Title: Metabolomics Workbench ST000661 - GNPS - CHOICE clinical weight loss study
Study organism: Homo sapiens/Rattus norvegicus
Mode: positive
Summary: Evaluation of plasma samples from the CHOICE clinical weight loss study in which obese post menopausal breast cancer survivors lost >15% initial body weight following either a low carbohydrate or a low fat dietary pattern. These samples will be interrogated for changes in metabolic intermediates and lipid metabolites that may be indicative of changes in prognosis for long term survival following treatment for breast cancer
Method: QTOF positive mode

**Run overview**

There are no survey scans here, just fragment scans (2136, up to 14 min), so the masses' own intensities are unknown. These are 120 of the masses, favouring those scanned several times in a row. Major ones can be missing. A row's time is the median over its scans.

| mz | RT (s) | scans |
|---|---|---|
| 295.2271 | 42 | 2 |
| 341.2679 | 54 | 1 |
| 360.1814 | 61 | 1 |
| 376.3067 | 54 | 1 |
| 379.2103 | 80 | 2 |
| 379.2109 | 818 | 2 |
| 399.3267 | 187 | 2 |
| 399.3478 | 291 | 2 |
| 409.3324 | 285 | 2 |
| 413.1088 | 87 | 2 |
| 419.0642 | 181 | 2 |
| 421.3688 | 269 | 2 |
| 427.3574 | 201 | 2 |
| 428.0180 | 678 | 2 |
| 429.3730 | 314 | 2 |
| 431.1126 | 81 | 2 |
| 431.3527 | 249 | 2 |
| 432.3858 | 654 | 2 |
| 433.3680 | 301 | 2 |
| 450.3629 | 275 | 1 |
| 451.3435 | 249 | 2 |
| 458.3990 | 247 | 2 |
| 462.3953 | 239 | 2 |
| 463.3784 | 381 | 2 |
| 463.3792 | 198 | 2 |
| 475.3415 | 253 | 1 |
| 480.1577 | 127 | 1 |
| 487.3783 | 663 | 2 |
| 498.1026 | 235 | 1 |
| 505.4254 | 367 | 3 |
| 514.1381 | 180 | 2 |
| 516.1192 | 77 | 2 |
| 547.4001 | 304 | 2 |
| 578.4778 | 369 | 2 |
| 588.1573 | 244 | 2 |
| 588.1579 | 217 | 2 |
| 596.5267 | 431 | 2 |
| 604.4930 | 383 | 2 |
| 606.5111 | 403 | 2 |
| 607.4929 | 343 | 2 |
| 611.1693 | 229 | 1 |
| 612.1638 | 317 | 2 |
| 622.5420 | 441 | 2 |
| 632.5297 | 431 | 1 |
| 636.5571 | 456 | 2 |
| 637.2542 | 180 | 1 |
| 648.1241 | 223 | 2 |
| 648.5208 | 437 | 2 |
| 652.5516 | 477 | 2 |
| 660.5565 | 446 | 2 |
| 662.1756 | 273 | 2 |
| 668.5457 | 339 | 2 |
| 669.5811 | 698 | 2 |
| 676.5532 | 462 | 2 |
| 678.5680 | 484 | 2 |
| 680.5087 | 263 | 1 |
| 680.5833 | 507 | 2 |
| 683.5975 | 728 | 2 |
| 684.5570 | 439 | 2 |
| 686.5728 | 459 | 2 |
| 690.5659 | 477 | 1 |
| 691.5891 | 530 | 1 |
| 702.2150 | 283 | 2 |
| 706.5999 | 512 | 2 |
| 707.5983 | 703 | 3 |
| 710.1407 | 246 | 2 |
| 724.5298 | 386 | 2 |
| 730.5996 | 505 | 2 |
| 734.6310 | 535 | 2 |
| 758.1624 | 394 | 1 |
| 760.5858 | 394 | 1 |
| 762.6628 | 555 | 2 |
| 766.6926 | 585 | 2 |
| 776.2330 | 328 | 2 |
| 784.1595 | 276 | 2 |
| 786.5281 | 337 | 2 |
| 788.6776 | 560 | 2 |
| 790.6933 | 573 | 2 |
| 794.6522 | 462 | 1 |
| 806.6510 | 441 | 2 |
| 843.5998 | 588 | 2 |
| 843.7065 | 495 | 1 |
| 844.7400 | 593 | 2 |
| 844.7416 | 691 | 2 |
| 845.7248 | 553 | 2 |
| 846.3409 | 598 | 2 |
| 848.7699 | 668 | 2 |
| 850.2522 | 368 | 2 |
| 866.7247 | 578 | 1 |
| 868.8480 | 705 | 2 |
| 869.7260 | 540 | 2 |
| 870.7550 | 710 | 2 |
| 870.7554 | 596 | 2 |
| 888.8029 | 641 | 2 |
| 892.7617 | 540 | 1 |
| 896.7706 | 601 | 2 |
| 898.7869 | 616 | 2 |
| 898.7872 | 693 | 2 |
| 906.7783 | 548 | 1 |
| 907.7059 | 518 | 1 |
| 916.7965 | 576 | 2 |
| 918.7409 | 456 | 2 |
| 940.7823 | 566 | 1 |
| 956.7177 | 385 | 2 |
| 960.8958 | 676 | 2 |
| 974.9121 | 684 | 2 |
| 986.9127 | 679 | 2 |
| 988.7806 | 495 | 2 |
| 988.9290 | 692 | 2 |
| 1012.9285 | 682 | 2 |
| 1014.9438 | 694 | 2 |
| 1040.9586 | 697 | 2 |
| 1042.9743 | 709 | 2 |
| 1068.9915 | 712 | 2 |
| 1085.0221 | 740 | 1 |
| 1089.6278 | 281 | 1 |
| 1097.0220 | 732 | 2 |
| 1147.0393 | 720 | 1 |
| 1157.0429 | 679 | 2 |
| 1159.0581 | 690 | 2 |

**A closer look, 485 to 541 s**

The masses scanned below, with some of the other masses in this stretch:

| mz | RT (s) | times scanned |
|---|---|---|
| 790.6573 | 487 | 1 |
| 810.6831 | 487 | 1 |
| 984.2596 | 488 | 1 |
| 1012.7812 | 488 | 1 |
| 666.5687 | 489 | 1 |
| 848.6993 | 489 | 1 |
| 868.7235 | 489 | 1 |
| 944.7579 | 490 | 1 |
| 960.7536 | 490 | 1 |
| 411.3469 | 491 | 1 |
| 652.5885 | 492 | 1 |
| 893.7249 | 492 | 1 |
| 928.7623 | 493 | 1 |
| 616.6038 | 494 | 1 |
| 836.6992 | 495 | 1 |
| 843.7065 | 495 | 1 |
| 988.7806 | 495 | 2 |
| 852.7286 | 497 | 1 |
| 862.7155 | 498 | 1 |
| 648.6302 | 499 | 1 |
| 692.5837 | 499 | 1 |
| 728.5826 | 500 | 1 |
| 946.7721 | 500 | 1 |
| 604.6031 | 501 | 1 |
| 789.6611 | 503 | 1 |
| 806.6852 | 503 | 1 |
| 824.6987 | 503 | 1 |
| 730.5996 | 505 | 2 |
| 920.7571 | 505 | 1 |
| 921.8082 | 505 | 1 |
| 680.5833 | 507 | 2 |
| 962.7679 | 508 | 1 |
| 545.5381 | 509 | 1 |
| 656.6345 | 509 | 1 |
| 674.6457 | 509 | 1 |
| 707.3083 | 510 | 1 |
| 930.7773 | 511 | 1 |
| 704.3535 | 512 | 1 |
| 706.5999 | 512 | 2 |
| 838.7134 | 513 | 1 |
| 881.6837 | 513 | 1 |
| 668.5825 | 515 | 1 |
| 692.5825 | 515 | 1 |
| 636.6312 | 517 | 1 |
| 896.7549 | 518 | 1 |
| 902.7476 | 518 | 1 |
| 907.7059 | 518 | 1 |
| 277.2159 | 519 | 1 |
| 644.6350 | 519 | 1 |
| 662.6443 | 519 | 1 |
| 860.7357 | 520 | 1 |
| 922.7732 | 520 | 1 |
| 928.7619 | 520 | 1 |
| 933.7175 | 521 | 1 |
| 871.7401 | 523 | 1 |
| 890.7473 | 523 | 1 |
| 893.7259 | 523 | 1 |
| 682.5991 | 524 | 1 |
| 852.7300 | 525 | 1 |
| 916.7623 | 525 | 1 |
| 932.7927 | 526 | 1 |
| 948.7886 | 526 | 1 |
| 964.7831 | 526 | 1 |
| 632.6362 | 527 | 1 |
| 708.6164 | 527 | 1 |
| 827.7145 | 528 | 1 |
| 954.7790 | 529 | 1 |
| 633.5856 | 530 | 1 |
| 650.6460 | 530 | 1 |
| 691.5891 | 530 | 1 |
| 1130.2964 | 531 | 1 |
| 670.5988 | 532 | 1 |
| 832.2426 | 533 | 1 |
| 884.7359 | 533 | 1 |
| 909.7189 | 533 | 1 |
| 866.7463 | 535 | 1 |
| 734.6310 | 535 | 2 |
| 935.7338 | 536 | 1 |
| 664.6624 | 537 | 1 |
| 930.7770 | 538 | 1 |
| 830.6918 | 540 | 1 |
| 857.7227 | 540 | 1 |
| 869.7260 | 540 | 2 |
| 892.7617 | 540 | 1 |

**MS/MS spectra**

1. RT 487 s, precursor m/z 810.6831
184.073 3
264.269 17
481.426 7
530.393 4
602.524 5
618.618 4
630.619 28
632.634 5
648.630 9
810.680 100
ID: HexCer 18:1;O2/24:1, C48H91NO8, [M+H]+; hexosylceramide by its class-specific fragments.

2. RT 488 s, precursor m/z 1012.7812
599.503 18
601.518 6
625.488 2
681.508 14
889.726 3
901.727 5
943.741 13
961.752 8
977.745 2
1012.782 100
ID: Mass differences fit H2O + NH3 to 977.745. Tentative composition C61H106NO10+.

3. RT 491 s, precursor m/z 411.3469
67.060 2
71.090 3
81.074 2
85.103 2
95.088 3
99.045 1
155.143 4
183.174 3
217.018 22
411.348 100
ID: Tentative composition C25H47O4+. May be an in-source fragment.

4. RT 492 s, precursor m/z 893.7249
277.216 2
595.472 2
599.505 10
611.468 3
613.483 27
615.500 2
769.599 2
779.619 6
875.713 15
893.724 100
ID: Mass differences fit H2O to 875.713. Tentative composition C57H97O7+.

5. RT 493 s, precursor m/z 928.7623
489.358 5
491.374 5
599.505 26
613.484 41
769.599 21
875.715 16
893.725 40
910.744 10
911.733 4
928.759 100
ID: Mass differences fit NH3 to 911.733, H2O + NH3 to 893.725. Tentative composition C57H102NO8+.

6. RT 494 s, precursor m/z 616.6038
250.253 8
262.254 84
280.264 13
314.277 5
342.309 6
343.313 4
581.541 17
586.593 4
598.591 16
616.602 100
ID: Likely the lipid Cer 41:2;O2 (C41H79NO3, [M+H-H2O]+). (p = 0.82)

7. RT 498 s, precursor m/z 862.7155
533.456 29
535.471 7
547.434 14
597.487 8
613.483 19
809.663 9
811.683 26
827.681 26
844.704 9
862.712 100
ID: Mass differences fit H2O to 844.704, H2O + NH3 to 827.681. Tentative composition C52H96NO8+. (p = 0.51)

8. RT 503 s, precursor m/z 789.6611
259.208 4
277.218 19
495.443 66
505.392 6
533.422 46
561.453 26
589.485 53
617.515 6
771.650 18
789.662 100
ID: Mass differences fit H2O to 771.650. Tentative composition C49H89O7+. This ion alone may not settle the call. (p = 0.81)

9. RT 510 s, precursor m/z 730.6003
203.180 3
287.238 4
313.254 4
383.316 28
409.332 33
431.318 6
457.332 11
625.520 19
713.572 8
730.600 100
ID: Mass differences fit NH3 to 713.572. Tentative composition C45H80NO6+.

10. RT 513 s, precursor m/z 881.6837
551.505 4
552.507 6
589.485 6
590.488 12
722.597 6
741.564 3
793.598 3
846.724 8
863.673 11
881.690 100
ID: Mass differences fit H2O to 863.673. Tentative composition C53H94NaO8+.

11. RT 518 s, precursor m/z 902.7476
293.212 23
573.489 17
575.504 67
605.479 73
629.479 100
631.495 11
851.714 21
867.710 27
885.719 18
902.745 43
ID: Mass differences fit NH3 to 885.719, H2O + NH3 to 867.710. Tentative composition C55H100NO8+.

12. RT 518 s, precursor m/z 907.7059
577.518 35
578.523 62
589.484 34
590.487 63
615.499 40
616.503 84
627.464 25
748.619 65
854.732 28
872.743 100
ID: Composition C55H96NaO8+; not identified further. (p = 0.96) Likely class: Glycerolipids. This ion alone may not settle the call.

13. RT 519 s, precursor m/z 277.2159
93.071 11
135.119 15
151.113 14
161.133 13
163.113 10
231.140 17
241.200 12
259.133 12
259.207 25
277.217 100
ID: Mass differences fit H2O to 259.207. Composition C18H29O2+; not identified further.

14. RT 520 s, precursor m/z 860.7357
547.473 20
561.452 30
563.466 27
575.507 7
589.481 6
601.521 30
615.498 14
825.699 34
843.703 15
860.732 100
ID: Mass differences fit H2O + NH3 to 825.699. Tentative composition C53H98NO7+.

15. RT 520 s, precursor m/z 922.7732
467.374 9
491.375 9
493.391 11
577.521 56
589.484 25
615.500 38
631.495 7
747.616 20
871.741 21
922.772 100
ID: Tentative composition C55H104NO9+.

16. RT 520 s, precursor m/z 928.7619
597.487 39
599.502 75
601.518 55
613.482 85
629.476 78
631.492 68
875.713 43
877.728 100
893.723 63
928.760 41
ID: Mass differences fit H2O + NH3 to 893.723. Composition C57H102NO8+; not identified further. (p = 0.99) Likely class: Glycerolipids.

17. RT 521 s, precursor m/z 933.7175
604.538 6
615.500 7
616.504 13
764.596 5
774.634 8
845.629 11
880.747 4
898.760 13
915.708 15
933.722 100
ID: Mass differences fit H2O to 915.708. Tentative composition C57H98NaO8+.

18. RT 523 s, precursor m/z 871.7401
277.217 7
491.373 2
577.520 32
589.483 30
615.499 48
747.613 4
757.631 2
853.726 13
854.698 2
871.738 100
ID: Tentative composition C55H99O7+.

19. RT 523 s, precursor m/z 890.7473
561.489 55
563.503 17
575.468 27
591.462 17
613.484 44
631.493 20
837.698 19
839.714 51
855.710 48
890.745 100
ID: Mass differences fit H2O + NH3 to 855.710. Tentative composition C54H100NO8+. (p = 0.77)

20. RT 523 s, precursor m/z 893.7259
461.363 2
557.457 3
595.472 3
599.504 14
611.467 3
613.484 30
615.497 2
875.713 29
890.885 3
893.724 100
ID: Mass differences fit H2O to 875.713. Tentative composition C57H97O7+.

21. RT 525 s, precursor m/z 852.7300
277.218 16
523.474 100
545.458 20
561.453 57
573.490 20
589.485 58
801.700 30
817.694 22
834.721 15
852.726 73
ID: Mass differences fit H2O to 834.721, H2O + NH3 to 817.694. Tentative composition C51H98NO8+.

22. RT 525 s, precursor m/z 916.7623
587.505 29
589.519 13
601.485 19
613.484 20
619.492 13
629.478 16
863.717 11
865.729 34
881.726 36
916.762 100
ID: Mass differences fit H2O + NH3 to 881.726. Tentative composition C56H102NO8+. (p = 0.88) Likely class: Glycerolipids.

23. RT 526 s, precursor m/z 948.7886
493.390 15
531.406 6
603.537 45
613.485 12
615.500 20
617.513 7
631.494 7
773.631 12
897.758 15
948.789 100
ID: Tentative composition C57H106NO9+.

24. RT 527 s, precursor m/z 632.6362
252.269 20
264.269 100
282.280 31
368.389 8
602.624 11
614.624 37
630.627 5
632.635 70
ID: Composition C42H82NO2+; not identified further. (p = 1.00) Likely class: Sphingolipids.

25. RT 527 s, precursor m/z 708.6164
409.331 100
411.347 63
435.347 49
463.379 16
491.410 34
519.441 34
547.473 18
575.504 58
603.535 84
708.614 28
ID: [M+NH4]+ of TG 40:2, C43H78O6 (rule-based lipid annotation).

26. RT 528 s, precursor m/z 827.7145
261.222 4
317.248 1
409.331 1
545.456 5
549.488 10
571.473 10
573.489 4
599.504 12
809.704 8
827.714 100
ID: Mass differences fit H2O to 809.704. Tentative composition C53H95O6+.

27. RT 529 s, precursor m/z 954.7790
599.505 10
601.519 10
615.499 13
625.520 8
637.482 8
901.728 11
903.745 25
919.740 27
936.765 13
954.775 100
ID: Mass differences fit H2O to 936.765, H2O + NH3 to 919.740. Tentative composition C59H104NO8+. (p = 0.77)

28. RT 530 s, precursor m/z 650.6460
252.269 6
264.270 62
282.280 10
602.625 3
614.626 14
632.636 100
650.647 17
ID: Lipid: Cer 18:1;O2/24:0 (C42H83NO3, [M+H]+).

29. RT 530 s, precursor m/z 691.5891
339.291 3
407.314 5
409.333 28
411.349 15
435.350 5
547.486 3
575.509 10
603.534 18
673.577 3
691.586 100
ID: Comes out with scan 25, and the two masses fit one molecule, C43H78O6, as [M+NH4]+ there and [M+H]+ here. So this ion is probably C43H79O6+.

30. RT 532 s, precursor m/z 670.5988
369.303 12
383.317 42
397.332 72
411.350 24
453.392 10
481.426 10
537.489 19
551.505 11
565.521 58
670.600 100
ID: Level 3: TG 37:0 | C40H76O6 | [M+NH4]+.

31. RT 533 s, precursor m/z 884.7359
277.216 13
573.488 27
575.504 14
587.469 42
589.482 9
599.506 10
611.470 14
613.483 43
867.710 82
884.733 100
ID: Mass differences fit NH3 to 867.710. C55H98NO7+; most likely C55H94O7 as [M+NH4]+. No structure assigned. (p = 0.95) Likely class: Glycerolipids.

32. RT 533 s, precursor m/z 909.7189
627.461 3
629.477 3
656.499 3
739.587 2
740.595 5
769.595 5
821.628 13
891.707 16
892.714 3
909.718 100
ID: Mass differences fit H2O to 891.707. Tentative composition C55H98NaO8+.

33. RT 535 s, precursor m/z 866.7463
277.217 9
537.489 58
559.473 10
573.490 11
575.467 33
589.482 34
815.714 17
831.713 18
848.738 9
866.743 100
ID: Mass differences fit H2O to 848.738, H2O + NH3 to 831.713. Tentative composition C52H100NO8+.

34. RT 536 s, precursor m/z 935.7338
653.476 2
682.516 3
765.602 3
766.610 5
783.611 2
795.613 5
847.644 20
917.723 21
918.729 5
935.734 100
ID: Mass differences fit H2O to 917.723. Tentative composition C57H100NaO8+.

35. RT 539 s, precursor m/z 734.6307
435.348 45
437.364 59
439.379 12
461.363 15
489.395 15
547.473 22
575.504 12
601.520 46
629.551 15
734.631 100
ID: Level 3: TG 42:3 | C45H80O6 | [M+NH4]+.

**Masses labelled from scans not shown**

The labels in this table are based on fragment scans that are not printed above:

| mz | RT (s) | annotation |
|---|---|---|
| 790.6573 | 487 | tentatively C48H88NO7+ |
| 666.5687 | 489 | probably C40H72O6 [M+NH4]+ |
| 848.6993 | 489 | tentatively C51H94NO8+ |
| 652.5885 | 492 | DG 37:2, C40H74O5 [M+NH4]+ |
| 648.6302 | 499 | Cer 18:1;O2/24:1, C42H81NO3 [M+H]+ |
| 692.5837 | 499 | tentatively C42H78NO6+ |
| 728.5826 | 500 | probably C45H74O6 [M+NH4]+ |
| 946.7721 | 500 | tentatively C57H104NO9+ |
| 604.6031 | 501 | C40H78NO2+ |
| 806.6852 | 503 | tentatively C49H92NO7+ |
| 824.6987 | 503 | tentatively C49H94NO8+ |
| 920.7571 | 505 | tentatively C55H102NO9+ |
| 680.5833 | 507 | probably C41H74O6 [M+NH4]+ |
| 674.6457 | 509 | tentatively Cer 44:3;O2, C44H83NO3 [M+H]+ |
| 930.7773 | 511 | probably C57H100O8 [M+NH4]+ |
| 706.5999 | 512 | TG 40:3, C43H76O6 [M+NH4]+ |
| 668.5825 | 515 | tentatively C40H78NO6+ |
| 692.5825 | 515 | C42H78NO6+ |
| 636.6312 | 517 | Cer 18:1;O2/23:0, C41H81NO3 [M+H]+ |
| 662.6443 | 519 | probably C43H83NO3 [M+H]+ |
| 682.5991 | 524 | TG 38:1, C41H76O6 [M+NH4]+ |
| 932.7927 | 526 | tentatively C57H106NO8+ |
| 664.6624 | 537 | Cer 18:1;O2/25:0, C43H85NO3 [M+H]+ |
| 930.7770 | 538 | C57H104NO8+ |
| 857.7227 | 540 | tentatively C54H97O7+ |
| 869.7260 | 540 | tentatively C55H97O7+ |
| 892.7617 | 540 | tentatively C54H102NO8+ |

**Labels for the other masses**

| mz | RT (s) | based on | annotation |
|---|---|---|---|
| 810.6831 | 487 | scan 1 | HexCer 18:1;O2/24:1, C48H91NO8 [M+H]+ |
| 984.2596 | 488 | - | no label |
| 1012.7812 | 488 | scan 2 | tentatively C61H106NO10+ |
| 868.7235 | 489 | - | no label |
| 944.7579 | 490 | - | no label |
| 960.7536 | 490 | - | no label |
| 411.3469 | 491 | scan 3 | tentatively C25H47O4+ |
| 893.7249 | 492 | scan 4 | tentatively C57H97O7+ |
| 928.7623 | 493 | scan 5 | tentatively C57H102NO8+ |
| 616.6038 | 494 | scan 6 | likely Cer 41:2;O2, C41H79NO3 [M+H-H2O]+ |
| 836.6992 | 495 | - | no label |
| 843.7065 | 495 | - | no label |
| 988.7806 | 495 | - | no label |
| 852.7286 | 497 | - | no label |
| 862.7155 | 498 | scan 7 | tentatively C52H96NO8+ |
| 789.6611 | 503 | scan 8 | tentatively C49H89O7+ |
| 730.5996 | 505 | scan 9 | tentatively C45H80NO6+ |
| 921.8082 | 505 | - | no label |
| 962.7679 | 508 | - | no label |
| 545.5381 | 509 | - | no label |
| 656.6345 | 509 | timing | probably [M+H-H2O]+ of the molecule that gives 674.6457 (tentatively Cer 44:3;O2) |
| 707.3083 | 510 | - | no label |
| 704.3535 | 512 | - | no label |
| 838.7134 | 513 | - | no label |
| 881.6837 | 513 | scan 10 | tentatively C53H94NaO8+ |
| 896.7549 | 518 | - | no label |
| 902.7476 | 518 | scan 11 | tentatively C55H100NO8+ |
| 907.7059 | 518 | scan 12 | probably C55H96NaO8+ |
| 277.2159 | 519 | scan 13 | probably C18H29O2+ |
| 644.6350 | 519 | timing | probably [M+H-H2O]+ of the molecule that gives 662.6443 (C43H83NO3) |
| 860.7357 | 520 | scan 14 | tentatively C53H98NO7+ |
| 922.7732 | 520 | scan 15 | tentatively C55H104NO9+ |
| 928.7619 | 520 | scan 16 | C57H102NO8+ |
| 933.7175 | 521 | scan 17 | tentatively C57H98NaO8+ |
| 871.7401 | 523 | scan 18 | tentatively C55H99O7+ |
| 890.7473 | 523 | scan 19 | tentatively C54H100NO8+ |
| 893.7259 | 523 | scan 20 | tentatively C57H97O7+ |
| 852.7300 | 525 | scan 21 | tentatively C51H98NO8+ |
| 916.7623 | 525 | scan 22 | tentatively C56H102NO8+ |
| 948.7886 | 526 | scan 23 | tentatively C57H106NO9+ |
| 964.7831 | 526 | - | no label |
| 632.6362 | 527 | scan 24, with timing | probably [M+H-H2O]+ of the molecule that gives 650.6460 (Cer 18:1;O2/24:0) |
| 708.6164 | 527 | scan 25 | TG 40:2, C43H78O6 [M+NH4]+ |
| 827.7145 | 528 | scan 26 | tentatively C53H95O6+ |
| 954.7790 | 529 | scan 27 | tentatively C59H104NO8+ |
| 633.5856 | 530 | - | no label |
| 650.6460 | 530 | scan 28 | Cer 18:1;O2/24:0, C42H83NO3 [M+H]+ |
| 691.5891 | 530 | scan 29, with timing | probably [M+H]+ of the molecule that gives 708.6164 (TG 40:2) |
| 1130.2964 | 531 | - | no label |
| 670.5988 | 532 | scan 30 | TG 37:0, C40H76O6 [M+NH4]+ |
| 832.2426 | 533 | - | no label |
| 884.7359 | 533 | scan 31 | probably C55H94O7 [M+NH4]+ |
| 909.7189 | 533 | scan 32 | tentatively C55H98NaO8+ |
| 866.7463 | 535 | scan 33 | tentatively C52H100NO8+ |
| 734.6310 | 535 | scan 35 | TG 42:3, C45H80O6 [M+NH4]+ |
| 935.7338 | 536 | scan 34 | tentatively C57H100NaO8+ |
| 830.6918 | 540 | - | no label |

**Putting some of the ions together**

- At 509 s, 2 masses probably come from one molecule, tentatively Cer 44:3;O2 (C44H83NO3): 674.6457 [M+H]+ and 656.6345 [M+H-H2O]+.
- At 519 s, 2 masses probably come from one molecule, C43H83NO3: 662.6443 [M+H]+ and 644.6350 [M+H-H2O]+.
- At 527 s, 2 masses probably come from one molecule, TG 40:2 (C43H78O6): 708.6164 [M+NH4]+ and 691.5891 [M+H]+.
- At 530 s, 2 masses probably come from one molecule, Cer 18:1;O2/24:0 (C42H83NO3): 650.6460 [M+H]+ and 632.6362 [M+H-H2O]+.